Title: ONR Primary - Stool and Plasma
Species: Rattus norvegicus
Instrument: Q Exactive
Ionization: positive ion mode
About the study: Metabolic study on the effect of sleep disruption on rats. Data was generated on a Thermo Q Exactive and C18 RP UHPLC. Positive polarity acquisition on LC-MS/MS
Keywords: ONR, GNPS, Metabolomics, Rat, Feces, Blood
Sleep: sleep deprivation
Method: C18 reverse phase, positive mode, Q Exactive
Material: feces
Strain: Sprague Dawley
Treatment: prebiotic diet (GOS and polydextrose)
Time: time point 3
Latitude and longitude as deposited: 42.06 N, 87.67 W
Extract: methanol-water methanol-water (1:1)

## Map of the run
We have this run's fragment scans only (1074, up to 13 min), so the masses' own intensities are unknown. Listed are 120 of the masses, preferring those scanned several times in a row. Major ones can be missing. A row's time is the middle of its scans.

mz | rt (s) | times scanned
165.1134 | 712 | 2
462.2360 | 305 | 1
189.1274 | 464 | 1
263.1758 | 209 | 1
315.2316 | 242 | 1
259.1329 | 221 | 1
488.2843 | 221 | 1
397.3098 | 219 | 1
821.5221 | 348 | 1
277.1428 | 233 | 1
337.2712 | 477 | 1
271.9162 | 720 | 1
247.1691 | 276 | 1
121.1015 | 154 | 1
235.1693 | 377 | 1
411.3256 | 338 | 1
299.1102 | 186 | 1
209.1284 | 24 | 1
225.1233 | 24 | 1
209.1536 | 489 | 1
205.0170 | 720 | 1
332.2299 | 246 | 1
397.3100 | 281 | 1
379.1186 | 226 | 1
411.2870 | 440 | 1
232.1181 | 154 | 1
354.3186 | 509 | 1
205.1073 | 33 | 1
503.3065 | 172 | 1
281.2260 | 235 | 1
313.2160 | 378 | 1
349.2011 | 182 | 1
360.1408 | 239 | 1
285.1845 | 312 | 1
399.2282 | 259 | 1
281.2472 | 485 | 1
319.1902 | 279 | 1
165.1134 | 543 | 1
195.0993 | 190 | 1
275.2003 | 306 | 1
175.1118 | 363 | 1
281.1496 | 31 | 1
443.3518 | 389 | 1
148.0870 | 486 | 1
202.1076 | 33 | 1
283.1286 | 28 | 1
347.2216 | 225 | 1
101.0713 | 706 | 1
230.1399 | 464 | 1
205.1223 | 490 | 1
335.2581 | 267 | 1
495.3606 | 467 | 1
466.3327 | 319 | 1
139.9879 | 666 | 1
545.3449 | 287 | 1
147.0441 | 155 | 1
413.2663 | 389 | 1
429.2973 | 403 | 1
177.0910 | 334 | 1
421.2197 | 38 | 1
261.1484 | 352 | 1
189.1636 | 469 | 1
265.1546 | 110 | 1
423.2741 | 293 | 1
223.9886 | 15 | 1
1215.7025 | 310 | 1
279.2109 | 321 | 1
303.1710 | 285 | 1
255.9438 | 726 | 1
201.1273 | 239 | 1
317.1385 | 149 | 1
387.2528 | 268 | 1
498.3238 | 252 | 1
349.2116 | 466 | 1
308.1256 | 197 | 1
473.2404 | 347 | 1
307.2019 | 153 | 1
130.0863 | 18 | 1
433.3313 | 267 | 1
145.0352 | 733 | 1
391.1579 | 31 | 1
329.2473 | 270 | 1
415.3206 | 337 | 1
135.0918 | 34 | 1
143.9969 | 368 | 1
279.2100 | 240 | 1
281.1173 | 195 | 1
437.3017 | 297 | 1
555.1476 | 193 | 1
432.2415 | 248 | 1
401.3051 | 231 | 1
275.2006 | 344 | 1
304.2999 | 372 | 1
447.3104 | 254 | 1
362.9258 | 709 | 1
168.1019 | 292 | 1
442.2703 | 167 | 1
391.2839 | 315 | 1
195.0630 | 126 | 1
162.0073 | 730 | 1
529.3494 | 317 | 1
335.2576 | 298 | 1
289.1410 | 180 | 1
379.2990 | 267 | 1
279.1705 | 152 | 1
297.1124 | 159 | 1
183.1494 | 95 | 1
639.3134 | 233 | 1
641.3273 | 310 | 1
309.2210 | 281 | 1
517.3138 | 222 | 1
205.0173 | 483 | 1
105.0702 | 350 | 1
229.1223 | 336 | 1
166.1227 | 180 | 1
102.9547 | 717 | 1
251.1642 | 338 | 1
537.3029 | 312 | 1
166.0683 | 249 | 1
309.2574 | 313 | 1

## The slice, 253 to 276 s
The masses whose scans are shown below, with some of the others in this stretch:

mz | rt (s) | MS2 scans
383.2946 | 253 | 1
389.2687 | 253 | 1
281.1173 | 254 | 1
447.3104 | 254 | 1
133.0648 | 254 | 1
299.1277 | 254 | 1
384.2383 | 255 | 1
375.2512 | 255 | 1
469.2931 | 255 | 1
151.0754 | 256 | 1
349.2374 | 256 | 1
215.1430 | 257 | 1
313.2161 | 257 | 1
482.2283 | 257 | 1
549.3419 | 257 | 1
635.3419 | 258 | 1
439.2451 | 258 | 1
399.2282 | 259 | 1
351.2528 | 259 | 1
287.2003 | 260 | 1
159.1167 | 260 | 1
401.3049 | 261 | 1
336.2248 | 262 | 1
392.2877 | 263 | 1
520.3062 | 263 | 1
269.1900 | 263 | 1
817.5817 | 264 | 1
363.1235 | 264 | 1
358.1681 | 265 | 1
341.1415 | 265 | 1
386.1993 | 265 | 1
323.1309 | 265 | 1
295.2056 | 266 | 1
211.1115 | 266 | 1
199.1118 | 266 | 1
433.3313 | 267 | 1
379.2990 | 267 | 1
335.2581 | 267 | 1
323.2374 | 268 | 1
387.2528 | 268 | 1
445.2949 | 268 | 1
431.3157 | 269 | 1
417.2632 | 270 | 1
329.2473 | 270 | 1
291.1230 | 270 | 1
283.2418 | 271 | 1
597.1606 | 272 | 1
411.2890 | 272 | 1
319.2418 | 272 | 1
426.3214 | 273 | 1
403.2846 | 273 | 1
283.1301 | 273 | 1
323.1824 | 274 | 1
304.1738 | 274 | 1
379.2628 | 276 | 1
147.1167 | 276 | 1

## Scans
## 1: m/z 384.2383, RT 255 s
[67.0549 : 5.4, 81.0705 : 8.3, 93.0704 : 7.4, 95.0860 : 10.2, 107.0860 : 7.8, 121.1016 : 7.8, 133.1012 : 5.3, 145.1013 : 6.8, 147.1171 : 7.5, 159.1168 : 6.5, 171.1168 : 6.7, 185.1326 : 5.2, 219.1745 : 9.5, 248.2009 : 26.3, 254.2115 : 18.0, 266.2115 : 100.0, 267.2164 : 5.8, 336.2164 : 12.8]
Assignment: Tentative composition C20H34NO6+.
Annotated peaks:
  336.2164 = C19H30NO4+ (CH4O2 lost)
  266.2115 = C16H28NO2+
  254.2115 = C15H28NO2+
  248.2009 = C16H26NO+
  219.1745 = C15H23O+
  185.1326 = C14H17+
  171.1168 = C13H15+
  159.1168 = C12H15+
  147.1171 = C11H15+
  145.1013 = C11H13+
  133.1012 = C10H13+
  121.1016 = C9H13+
  107.0860 = C8H11+
  95.0860 = C7H11+
  93.0704 = C7H9+
  81.0705 = C6H9+
  67.0549 = C5H7+

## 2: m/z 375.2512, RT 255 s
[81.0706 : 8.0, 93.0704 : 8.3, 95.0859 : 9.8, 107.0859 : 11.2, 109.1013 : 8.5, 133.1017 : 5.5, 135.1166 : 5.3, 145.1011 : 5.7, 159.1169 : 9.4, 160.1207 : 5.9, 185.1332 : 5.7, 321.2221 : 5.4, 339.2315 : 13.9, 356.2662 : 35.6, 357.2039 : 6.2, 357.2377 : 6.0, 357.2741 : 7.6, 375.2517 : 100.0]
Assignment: Ion formula C23H35O4+; adduct and structure open.
Annotated peaks:
  375.2517 = C23H35O4+ precursor
  339.2315 = C23H31O2+ (2 H2O lost)
  321.2221 = C23H29O+ (3 H2O lost)
  185.1332 = C14H17+
  159.1169 = C12H15+
  145.1011 = C11H13+
  135.1166 = C10H15+
  133.1017 = C10H13+
  109.1013 = C8H13+
  107.0859 = C8H11+
  95.0859 = C7H11+
  93.0704 = C7H9+
  81.0706 = C6H9+

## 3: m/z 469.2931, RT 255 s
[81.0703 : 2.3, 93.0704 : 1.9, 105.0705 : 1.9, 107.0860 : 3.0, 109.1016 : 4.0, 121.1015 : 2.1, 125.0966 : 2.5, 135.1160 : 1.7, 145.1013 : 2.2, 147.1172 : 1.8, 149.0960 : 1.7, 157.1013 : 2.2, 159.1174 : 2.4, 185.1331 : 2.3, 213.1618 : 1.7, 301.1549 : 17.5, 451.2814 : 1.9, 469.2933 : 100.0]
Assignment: Ion formula C27H42NaO5+; adduct and structure open. This ion alone may not settle the call.
Annotated peaks:
  469.2933 = C27H42NaO5+ precursor
  451.2814 = C27H40NaO4+ (H2O lost)
  185.1331 = C14H17+
  159.1174 = C12H15+
  157.1013 = C12H13+
  149.0960 = C10H13O+
  147.1172 = C11H15+
  145.1013 = C11H13+
  125.0966 = C8H13O+
  121.1015 = C9H13+
  109.1016 = C8H13+
  107.0860 = C8H11+
  105.0705 = C8H9+
  93.0704 = C7H9+
  81.0703 = C6H9+

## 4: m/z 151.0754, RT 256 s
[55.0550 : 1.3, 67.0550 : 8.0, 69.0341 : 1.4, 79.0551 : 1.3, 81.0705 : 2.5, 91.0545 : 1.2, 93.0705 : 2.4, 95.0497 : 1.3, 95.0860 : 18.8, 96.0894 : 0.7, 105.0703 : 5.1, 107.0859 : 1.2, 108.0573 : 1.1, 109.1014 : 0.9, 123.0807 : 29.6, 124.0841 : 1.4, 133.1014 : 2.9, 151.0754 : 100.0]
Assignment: Ion C9H11O2+, likely [M+H]+ of C9H10O2; structure open.
Annotated peaks:
  151.0754 = C9H11O2+ precursor
  123.0807 = C8H11O+ (CO lost)
  107.0859 = C8H11+ (CO2 lost)
  105.0703 = C8H9+ (CH2O2 lost)
  95.0860 = C7H11+ (C2O2 lost)
  95.0497 = C6H7O+ (C3H4O lost)
  93.0705 = C7H9+ (C2H2O2 lost)
  91.0545 = C7H7+ (C2H4O2 lost)
  81.0705 = C6H9+ (C3H2O2 lost)
  79.0551 = C6H7+ (C3H4O2 lost)
  69.0341 = C4H5O+ (C5H6O lost)
  67.0550 = C5H7+ (C4H4O2 lost)
  55.0550 = C4H7+ (C5H4O2 lost)
Chance of each structure for C9H10O2 [M+H]+:
  12% 2-Ethyl-4-(2-furanyl)-2-propenal, CCC(C=O)=Cc1ccco1
  6% 2-methyl-3-(3-methylfuran-2-yl)prop-2-enal, CC(C=O)=Cc1occc1C
  82% none of these

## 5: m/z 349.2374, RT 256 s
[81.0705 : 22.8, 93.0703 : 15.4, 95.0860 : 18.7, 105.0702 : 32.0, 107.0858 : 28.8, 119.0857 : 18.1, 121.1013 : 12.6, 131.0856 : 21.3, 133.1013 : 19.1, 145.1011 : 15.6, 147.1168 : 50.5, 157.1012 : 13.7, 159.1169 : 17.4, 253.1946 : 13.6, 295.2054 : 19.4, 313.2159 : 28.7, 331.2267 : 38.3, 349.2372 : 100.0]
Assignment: Tentatively Alfadolone, CC12CC(=O)C3C(CCC4CC(O)CCC43C)C1CCC2C(=O)CO or a related isomer (C21H32O4, [M+H]+).
Annotated peaks:
  349.2372 = C21H33O4+ precursor
  331.2267 = C21H31O3+ (H2O lost)
  313.2159 = C21H29O2+ (2 H2O lost)
  295.2054 = C21H27O+ (3 H2O lost)
  253.1946 = C19H25+
  159.1169 = C12H15+
  157.1012 = C12H13+
  147.1168 = C11H15+
  145.1011 = C11H13+
  133.1013 = C10H13+
  131.0856 = C10H11+
  121.1013 = C9H13+
  119.0857 = C9H11+
  107.0858 = C8H11+
  105.0702 = C8H9+
  95.0860 = C7H11+
  93.0703 = C7H9+
  81.0705 = C6H9+
Chance of each structure for C21H32O4 [M+H]+:
  23% Alfadolone, CC12CC(=O)C3C(CCC4CC(O)CCC43C)C1CCC2C(=O)CO
  20% CC(=O)C1(O)CCC2C3CCC4CC(O)CCC4(C)C3C(=O)CC21C
  7% CC(=O)C1CCC2C3CCC4CC(O)C(O)CC4(C)C3C(=O)CC12C
  50% none of these

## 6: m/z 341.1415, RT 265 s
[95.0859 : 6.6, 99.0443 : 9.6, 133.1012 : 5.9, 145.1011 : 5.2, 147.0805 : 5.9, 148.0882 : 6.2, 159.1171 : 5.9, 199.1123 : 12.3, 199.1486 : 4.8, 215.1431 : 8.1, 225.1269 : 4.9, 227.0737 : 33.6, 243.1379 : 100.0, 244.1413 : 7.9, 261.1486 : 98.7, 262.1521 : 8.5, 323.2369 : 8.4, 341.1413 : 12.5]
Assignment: Tentative composition C17H25O5S+. This ion alone may not settle the call.
Annotated peaks:
  341.1413 = C17H25O5S+ precursor
  261.1486 = C16H21O3+ (CH4O2S lost)
  243.1379 = C16H19O2+
  227.0737 = C11H15O3S+
  225.1269 = C16H17O+
  215.1431 = C15H19O+
  199.1486 = C15H19+
  199.1123 = C14H15O+
  159.1171 = C12H15+
  147.0805 = C10H11O+
  145.1011 = C11H13+
  133.1012 = C10H13+
  99.0443 = C5H7O2+
  95.0859 = C7H11+

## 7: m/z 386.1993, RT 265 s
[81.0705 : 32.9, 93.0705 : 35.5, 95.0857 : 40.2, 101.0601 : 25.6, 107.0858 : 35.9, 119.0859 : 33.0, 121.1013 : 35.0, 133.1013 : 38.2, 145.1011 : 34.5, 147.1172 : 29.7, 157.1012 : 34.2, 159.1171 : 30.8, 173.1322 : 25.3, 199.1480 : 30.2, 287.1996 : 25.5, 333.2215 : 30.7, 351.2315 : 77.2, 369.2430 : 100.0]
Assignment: Fragments with one fitting formula: 173.1322 C13H17+, 159.1171 C12H15+, 157.1012 C12H13+, 147.1172 C11H15+, 145.1011 C11H13+, 133.1013 C10H13+, 121.1013 C9H13+, 119.0859 C9H11+, 107.0858 C8H11+, 101.0601 C5H9O2+, 95.0857 C7H11+, 93.0705 C7H9+, 81.0705 C6H9+.

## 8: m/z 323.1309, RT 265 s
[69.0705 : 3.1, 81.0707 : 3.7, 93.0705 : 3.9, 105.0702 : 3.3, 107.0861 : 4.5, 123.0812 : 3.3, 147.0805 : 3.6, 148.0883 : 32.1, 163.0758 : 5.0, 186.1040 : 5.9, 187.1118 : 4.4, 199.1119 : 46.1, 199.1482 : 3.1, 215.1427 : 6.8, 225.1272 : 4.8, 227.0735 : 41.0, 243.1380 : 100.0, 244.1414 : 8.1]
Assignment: Ranked ion formulas (unconfirmed): C17H23O4S+, score 0.83. If right, neutral C17H22O4S, [M+H]+. If C17H23O4S+: assigned product ions: 243.1380 C16H19O2+, 227.0735 C11H15O3S+, 225.1272 C16H17O+, 215.1427 C15H19O+, 199.1119 C14H15O+, 187.1118 C13H15O+, 163.0758 C10H11O2+, 107.0861 C8H11+.

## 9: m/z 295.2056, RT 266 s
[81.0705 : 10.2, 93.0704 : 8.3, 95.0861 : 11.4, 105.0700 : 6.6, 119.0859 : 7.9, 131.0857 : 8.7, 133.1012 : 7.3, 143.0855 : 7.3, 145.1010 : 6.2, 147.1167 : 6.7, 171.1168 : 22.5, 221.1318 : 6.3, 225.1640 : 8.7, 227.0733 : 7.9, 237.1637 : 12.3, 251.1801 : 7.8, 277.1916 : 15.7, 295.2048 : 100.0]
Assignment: Tentative composition C21H27O+.
Annotated peaks:
  295.2048 = C21H27O+ precursor
  251.1801 = C19H23+ (C2H4O lost)
  237.1637 = C18H21+ (C3H6O lost)
  225.1640 = C17H21+ (C4H6O lost)
  221.1318 = C17H17+ (C4H10O lost)
  171.1168 = C13H15+
  147.1167 = C11H15+
  145.1010 = C11H13+
  143.0855 = C11H11+
  133.1012 = C10H13+
  131.0857 = C10H11+
  119.0859 = C9H11+
  105.0700 = C8H9+
  95.0861 = C7H11+
  93.0704 = C7H9+
  81.0705 = C6H9+
Chance of each structure for C21H28O2 [M+H-H2O]+:
  11% C#CC1(O)C=CC2C3CCC4CC(=O)CCC4(C)C3CCC21C
  9% Tibolone, C#CC1(O)CCC2C3C(C)CC4=C(CCC(=O)C4)C3CCC21C
  6% CC(C)(O)c1ccc2c(c1)CCC1C2CCC2(C)C(=O)CCC12 (in silico)
  6% dydrogesterone, CC(=O)C1CCC2C3C=CC4=CC(=O)CCC4(C)C3CCC12C
  3% C#CC1(O)CCC2(C)C(=CCC3C4CCC(=O)C4(C)CCC32)C1
  65% none of these

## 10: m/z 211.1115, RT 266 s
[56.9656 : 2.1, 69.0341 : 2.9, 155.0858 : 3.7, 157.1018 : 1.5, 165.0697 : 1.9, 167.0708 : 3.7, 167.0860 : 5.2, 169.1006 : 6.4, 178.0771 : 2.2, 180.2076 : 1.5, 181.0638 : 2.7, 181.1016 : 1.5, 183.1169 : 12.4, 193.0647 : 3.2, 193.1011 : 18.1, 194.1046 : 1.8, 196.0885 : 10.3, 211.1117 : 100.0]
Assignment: Ion C15H15O+, likely [M+H]+ of C15H14O; structure open.
Annotated peaks:
  211.1117 = C15H15O+ precursor
  196.0885 = C14H12O+•
  193.1011 = C15H13+ (H2O lost)
  183.1169 = C14H15+ (CO lost)
  181.1016 = C14H13+ (CH2O lost)
  178.0771 = C14H10+•
  169.1006 = C13H13+ (C2H2O lost)
  167.0860 = C13H11+ (C2H4O lost)
  165.0697 = C13H9+ (C2H6O lost)
  157.1018 = C12H13+ (C3H2O lost)
  155.0858 = C12H11+ (C3H4O lost)
  69.0341 = C4H5O+

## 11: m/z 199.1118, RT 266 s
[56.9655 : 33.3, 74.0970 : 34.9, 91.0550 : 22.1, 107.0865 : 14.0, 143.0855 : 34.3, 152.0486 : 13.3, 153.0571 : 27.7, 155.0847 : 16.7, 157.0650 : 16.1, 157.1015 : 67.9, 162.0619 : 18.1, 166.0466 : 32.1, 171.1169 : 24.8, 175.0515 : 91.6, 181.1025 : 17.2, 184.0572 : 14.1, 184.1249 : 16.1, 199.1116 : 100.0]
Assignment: Tentative composition C14H15O+.

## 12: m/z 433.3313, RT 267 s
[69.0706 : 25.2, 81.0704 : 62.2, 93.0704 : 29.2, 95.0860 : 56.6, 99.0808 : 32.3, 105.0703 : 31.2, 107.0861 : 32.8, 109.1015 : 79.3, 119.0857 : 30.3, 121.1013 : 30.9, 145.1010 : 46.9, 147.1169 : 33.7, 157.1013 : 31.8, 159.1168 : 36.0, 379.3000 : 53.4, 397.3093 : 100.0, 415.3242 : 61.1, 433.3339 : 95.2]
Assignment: Ion formula C27H45O4+; adduct and structure open. Class: Steroids and steroid derivatives.
Annotated peaks:
  433.3339 = C27H45O4+ precursor
  379.3000 = C27H39O+ (3 H2O lost)
  159.1168 = C12H15+
  157.1013 = C12H13+
  147.1169 = C11H15+
  145.1010 = C11H13+
  121.1013 = C9H13+
  119.0857 = C9H11+
  109.1015 = C8H13+
  107.0861 = C8H11+
  105.0703 = C8H9+
  99.0808 = C6H11O+
  95.0860 = C7H11+
  93.0704 = C7H9+
  81.0704 = C6H9+
  69.0706 = C5H9+

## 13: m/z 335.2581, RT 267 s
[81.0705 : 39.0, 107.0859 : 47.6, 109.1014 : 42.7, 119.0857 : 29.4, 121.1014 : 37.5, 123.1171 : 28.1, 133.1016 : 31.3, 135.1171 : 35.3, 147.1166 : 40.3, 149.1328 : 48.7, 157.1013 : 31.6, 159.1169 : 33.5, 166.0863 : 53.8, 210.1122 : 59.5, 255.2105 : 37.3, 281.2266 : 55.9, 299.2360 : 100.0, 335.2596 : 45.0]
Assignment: Ion C21H35O3+, likely [M+H]+ of C21H34O3; structure open.
Annotated peaks:
  335.2596 = C21H35O3+ precursor
  281.2266 = C21H29+ (3 H2O lost)
  255.2105 = C19H27+
  159.1169 = C12H15+
  157.1013 = C12H13+
  149.1328 = C11H17+
  147.1166 = C11H15+
  135.1171 = C10H15+
  133.1016 = C10H13+
  123.1171 = C9H15+
  121.1014 = C9H13+
  119.0857 = C9H11+
  109.1014 = C8H13+
  107.0859 = C8H11+
  81.0705 = C6H9+
Chance of each structure for C21H34O3 [M+H]+:
  21% 11-Keto-pregnanediol, CC(O)C1CCC2C3CCC4CC(O)CCC4(C)C3C(=O)CC12C
  12% CC(=O)C1CCC2C3CC(O)C4CC(O)CCC4(C)C3CCC12C
  11% CC(O)C1(O)CCC2C3CC=C4CC(O)CCC4(C)C3CCC21C
  56% none of these

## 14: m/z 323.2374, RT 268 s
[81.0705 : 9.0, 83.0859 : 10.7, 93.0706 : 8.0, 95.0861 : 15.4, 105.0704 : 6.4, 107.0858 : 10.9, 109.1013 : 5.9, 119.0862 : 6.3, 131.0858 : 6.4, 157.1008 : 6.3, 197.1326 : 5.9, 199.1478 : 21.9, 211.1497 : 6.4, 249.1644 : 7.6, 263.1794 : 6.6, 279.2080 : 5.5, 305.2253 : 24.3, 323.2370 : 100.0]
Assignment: Ion formula C23H31O+; adduct and structure open. Class: Steroids and steroid derivatives. A better scan would help confirm this.
Annotated peaks:
  323.2370 = C23H31O+ precursor
  263.1794 = C20H23+ (C3H8O lost)
  249.1644 = C19H21+ (C4H10O lost)
  199.1478 = C15H19+
  197.1326 = C15H17+
  157.1008 = C12H13+
  131.0858 = C10H11+
  119.0862 = C9H11+
  109.1013 = C8H13+
  107.0858 = C8H11+
  105.0704 = C8H9+
  95.0861 = C7H11+
  93.0706 = C7H9+
  83.0859 = C6H11+
  81.0705 = C6H9+
Chance of each structure:
  10% C#CC1(C(C)=O)CCC2C3CCC4CC(=O)CCC4(C)C3CCC21C as [M+H-H2O]+
  3% CC12CCC(=O)CC1CCC1C2CCC2(C)C1CCC21CCCC(=O)O1 as [M+H-2H2O]+
  3% CC12CCC(=O)CC1CCC1C2CCC2(C)C(c3ccoc3)CCC12 as [M+H-H2O]+
  3% Pregnenolone acetate, CC(=O)OC1CCC2(C)C(=CCC3C2CCC2(C)C(C(C)=O)CCC32)C1 as [M+H-2H2O]+
  81% none of these

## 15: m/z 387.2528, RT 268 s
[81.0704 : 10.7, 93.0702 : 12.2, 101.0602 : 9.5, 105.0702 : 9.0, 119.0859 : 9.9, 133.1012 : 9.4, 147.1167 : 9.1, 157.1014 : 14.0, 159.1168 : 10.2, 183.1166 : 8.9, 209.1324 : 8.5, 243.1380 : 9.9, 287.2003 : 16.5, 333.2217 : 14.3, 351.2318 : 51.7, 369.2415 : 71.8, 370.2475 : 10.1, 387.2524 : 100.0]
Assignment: Ion formula C24H35O4+; adduct and structure open. Class: Steroids and steroid derivatives.
Annotated peaks:
  387.2524 = C24H35O4+ precursor
  351.2318 = C24H31O2+ (2 H2O lost)
  333.2217 = C24H29O+ (3 H2O lost)
  287.2003 = C19H27O2+
  243.1380 = C16H19O2+
  209.1324 = C16H17+
  183.1166 = C14H15+
  159.1168 = C12H15+
  157.1014 = C12H13+
  147.1167 = C11H15+
  133.1012 = C10H13+
  119.0859 = C9H11+
  105.0702 = C8H9+
  101.0602 = C5H9O2+
  93.0702 = C7H9+
  81.0704 = C6H9+
Chance of each structure:
  11% CC(C=CC(=O)O)C1CCC2C3C(=O)C=C4CC(O)CCC4(C)C3CCC12C as [M+H]+ (in silico)
  5% 3,12-Dioxo-5beta-chol-8(14)-en-24-oic Acid, CC(CCC(=O)O)C1CCC2=C3CCC4CC(=O)CCC4(C)C3CC(=O)C21C as [M+H]+
  4% CC(C=CC(=O)O)C1CCC2C3CC(=O)C4CC(=O)CCC4(C)C3CCC12C as [M+H]+ (in silico)
  3% 2beta,3beta-Dihydroxy-6-oxo-5alpha-chol-7-en-24-oic acid, CC(CCC(=O)O)C1CCC2C3=CC(=O)C4CC(O)C(O)CC4(C)C3CCC21C as [M+H-H2O]+
  77% none of these

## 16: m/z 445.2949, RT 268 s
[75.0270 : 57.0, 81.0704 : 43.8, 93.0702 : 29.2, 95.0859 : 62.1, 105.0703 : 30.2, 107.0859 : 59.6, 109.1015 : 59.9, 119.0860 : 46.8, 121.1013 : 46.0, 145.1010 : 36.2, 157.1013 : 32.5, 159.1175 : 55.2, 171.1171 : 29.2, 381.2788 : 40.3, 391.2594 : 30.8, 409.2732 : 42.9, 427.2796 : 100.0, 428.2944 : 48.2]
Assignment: Ion formula C27H41O5+; adduct and structure open.
Annotated peaks:
  409.2732 = C27H37O3+ (2 H2O lost)
  381.2788 = C26H37O2+ (CH2O2 + H2O lost)
  171.1171 = C13H15+
  159.1175 = C12H15+
  157.1013 = C12H13+
  145.1010 = C11H13+
  121.1013 = C9H13+
  119.0860 = C9H11+
  109.1015 = C8H13+
  107.0859 = C8H11+
  105.0703 = C8H9+
  95.0859 = C7H11+
  93.0702 = C7H9+
  81.0704 = C6H9+

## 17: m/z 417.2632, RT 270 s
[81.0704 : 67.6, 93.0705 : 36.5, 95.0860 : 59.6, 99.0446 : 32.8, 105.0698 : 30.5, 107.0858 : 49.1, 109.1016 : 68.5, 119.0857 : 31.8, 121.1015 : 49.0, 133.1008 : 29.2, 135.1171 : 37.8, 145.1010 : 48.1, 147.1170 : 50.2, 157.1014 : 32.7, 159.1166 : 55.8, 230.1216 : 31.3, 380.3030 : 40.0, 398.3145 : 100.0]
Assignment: Ion formula C25H37O5+; adduct and structure open.
Annotated peaks:
  159.1166 = C12H15+
  157.1014 = C12H13+
  147.1170 = C11H15+
  145.1010 = C11H13+
  135.1171 = C10H15+
  133.1008 = C10H13+
  121.1015 = C9H13+
  119.0857 = C9H11+
  109.1016 = C8H13+
  107.0858 = C8H11+
  105.0698 = C8H9+
  99.0446 = C5H7O2+
  95.0860 = C7H11+
  93.0705 = C7H9+
  81.0704 = C6H9+
Chance of each structure for C25H36O5 [M+H]+:
  41% Pregnenolone succinate, CC(=O)C1CCC2C3CC=C4CC(OC(=O)CCC(=O)O)CCC4(C)C3CCC12C
  7% 3alpha-Angeloyloxypterokaurene L3, C=C1CC23CCC4C(C)(C(=O)O)C(OC(=O)C(C)=CC)CCC4(C)C2(O)CCC1C3
  6% CC(=O)OC1CCC2(C)C(=CCC3C2CCC2(C)C3CC3OC32C(C)OC(C)=O)C1
  3% CC(=O)OC1C=C2CCC3C(CCC4(C)C3CCC4(OC(C)=O)C(C)=O)C2(C)CC1
  43% none of these

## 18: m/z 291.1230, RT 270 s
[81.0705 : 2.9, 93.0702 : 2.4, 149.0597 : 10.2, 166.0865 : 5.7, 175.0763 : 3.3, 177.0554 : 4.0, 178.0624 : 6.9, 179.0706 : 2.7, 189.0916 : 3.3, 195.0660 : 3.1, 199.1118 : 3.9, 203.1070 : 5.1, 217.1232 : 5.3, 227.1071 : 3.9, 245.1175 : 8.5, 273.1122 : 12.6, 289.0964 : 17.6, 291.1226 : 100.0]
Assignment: Reads as metal adduct ion.

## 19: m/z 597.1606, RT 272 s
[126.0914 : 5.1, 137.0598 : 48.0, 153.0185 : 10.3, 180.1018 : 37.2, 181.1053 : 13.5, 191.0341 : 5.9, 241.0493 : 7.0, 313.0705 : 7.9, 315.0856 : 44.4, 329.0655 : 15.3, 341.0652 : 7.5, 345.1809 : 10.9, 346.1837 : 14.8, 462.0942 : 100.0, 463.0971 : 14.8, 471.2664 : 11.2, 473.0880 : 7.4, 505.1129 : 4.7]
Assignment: Ion C30H29O13+, likely [M+H]+ of C30H28O13; structure open. A better scan would help confirm this.
Annotated peaks:
  505.1129 = C27H21O10+ (C3H8O3 lost)
  462.0942 = C25H18O9+•
  341.0652 = C18H13O7+
  329.0655 = C17H13O7+
  313.0705 = C17H13O6+
  241.0493 = C14H9O4+
  191.0341 = C10H7O4+
  153.0185 = C7H5O4+
  137.0598 = C8H9O2+

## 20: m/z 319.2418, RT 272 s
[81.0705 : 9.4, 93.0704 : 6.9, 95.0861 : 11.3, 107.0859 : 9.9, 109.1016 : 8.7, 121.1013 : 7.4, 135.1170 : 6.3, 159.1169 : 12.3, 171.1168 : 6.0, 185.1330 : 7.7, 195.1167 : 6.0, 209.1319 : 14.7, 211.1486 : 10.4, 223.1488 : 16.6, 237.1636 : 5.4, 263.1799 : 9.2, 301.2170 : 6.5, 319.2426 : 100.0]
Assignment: Tentative composition C24H31+. A better scan would help confirm this.
Annotated peaks:
  319.2426 = C24H31+ precursor
  263.1799 = C20H23+ (C4H8 lost)
  237.1636 = C18H21+ (C6H10 lost)
  223.1488 = C17H19+ (C7H12 lost)
  211.1486 = C16H19+
  209.1319 = C16H17+
  195.1167 = C15H15+
  185.1330 = C14H17+
  171.1168 = C13H15+
  159.1169 = C12H15+
  135.1170 = C10H15+
  121.1013 = C9H13+
  109.1016 = C8H13+
  107.0859 = C8H11+
  95.0861 = C7H11+
  93.0704 = C7H9+
  81.0705 = C6H9+

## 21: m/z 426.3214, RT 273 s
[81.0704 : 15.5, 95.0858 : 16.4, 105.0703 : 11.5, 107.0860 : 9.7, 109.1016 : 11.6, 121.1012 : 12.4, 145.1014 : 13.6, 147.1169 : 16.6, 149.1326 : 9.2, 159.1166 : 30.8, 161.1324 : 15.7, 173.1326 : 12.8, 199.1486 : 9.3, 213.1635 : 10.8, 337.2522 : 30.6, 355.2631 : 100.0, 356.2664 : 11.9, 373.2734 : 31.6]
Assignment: [M+NH4]+ of C24H40O5, probably Muricholic acid, CC(CCC(=O)O)C1CCC2C3C(O)C(O)C4CC(O)CCC4(C)C3CCC12C. Class: Steroids and steroid derivatives.
Annotated peaks:
  373.2734 = C24H37O3+ (2 H2O + NH3 lost)
  355.2631 = C24H35O2+
  337.2522 = C24H33O+
  213.1635 = C16H21+
  199.1486 = C15H19+
  173.1326 = C13H17+
  161.1324 = C12H17+
  159.1166 = C12H15+
  149.1326 = C11H17+
  147.1169 = C11H15+
  145.1014 = C11H13+
  121.1012 = C9H13+
  109.1016 = C8H13+
  107.0860 = C8H11+
  105.0703 = C8H9+
  95.0858 = C7H11+
  81.0704 = C6H9+
Chance of each structure for C24H40O5 [M+NH4]+:
  72% Muricholic acid, CC(CCC(=O)O)C1CCC2C3C(O)C(O)C4CC(O)CCC4(C)C3CCC12C
  5% CC(CCC(=O)O)C1CCC2C3C(O)CC4CC(O)CCC4(C)C3C(O)CC12C
  23% none of these

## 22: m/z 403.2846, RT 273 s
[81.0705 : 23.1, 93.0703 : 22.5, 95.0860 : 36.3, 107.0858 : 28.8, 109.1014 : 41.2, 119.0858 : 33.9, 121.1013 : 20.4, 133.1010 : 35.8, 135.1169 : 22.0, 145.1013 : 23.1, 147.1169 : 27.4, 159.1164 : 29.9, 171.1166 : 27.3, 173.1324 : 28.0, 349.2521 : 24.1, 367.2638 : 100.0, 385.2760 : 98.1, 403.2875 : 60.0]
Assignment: Losses from the precursor: 2 H2O to 367.2638. Fragments with one fitting formula: 173.1324 C13H17+, 171.1166 C13H15+, 147.1169 C11H15+, 145.1013 C11H13+, 135.1169 C10H15+, 133.1010 C10H13+, 121.1013 C9H13+, 119.0858 C9H11+, 109.1014 C8H13+, 107.0858 C8H11+, 95.0860 C7H11+, 93.0703 C7H9+, 81.0705 C6H9+.

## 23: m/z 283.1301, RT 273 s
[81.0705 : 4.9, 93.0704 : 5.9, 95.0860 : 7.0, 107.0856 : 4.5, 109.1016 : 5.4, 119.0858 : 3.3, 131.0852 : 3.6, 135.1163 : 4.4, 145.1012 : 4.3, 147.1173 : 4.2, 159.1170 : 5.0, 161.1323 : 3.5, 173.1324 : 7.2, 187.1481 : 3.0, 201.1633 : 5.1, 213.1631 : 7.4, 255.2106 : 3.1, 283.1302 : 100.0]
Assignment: Tentative composition C16H20NaO3+. This ion alone may not settle the call.
Annotated peaks:
  283.1302 = C16H20NaO3+ precursor
  187.1481 = C14H19+ (C2HNaO3 lost)
  173.1324 = C13H17+
  161.1323 = C12H17+
  159.1170 = C12H15+
  147.1173 = C11H15+
  145.1012 = C11H13+
  135.1163 = C10H15+
  131.0852 = C10H11+
  119.0858 = C9H11+
  109.1016 = C8H13+
  107.0856 = C8H11+
  95.0860 = C7H11+
  93.0704 = C7H9+
  81.0705 = C6H9+

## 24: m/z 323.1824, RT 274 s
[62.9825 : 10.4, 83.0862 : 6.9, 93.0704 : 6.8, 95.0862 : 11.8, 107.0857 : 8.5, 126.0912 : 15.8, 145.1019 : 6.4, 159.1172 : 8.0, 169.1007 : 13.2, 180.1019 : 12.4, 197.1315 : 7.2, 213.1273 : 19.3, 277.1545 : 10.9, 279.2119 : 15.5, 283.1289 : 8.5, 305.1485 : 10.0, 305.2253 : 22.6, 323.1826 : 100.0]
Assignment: Fragments with one fitting formula: 159.1172 C12H15+, 145.1019 C11H13+, 126.0912 C7H12NO+, 107.0857 C8H11+, 93.0704 C7H9+.

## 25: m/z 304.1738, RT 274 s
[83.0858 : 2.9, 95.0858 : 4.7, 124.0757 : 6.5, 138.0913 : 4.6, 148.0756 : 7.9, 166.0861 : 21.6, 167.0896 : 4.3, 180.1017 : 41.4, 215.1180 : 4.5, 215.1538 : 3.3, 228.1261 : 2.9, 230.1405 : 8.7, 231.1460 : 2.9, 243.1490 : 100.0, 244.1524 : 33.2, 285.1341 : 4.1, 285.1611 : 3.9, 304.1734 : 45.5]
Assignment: Fragments with one fitting formula: 148.0756 C9H10NO+, 124.0757 C7H10NO+.

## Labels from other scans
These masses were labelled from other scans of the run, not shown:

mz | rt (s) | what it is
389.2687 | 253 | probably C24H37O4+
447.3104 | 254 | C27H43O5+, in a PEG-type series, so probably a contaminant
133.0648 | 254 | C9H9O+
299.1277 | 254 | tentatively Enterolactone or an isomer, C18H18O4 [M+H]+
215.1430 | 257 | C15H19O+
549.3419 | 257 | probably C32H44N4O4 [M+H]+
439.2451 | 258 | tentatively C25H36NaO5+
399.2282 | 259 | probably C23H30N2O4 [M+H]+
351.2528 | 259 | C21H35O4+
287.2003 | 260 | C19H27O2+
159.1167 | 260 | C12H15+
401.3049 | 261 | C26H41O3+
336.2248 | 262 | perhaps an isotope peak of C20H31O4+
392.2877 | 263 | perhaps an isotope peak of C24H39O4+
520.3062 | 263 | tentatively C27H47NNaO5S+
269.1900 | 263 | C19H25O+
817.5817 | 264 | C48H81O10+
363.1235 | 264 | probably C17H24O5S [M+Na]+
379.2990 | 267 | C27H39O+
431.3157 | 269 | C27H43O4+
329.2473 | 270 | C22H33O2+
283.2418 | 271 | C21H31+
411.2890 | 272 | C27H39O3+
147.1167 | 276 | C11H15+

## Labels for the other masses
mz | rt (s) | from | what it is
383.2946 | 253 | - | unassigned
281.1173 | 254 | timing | probably [M+H-H2O]+ of the molecule that gives 299.1277 (tentatively Enterolactone or an isomer)
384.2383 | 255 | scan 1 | tentatively C20H34NO6+
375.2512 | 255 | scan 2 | C23H35O4+
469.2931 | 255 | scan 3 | probably C27H42NaO5+
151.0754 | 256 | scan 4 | probably C9H10O2 [M+H]+
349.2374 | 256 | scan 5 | tentatively Alfadolone or an isomer, C21H32O4 [M+H]+
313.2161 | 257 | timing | probably [M+H-2H2O]+ of the molecule that gives 349.2374 (tentatively Alfadolone or an isomer)
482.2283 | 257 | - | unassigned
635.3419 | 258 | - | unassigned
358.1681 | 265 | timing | probably [M+NH4]+ of the molecule that gives 363.1235 (C17H24O5S)
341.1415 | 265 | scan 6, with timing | probably [M+H]+ of the molecule that gives 363.1235 (C17H24O5S)
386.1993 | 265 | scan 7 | unassigned
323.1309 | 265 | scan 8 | unassigned
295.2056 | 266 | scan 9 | tentatively C21H27O+
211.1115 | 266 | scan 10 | probably C15H14O [M+H]+
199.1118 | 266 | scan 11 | tentatively C14H15O+
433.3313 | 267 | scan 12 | C27H45O4+
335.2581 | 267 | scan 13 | probably C21H34O3 [M+H]+
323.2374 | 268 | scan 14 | probably C23H31O+
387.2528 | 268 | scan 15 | C24H35O4+
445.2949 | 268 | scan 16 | C27H41O5+
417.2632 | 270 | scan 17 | C25H37O5+
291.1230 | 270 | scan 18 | probably a metal adduct ion
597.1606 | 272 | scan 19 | probably C30H28O13 [M+H]+
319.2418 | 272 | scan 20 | tentatively C24H31+
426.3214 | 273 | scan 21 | likely Muricholic acid, C24H40O5 [M+NH4]+
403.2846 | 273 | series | likely a PEG-type polymer or detergent, one of a series 44.026 Da apart in neutral mass
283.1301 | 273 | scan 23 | tentatively C16H20NaO3+
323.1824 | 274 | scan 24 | unassigned
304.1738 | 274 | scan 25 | unassigned
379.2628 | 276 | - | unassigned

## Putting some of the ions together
- At 254 s, 2 masses probably come from one molecule, tentatively Enterolactone or an isomer (C18H18O4): 299.1277 [M+H]+ and 281.1173 [M+H-H2O]+.
- At 256 s, 2 masses probably come from one molecule, tentatively Alfadolone or an isomer (C21H32O4): 349.2374 [M+H]+ and 313.2161 [M+H-2H2O]+.
- At 264 s, 3 masses probably come from one molecule, C17H24O5S: 363.1235 [M+Na]+, 341.1415 [M+H]+ and 358.1681 [M+NH4]+.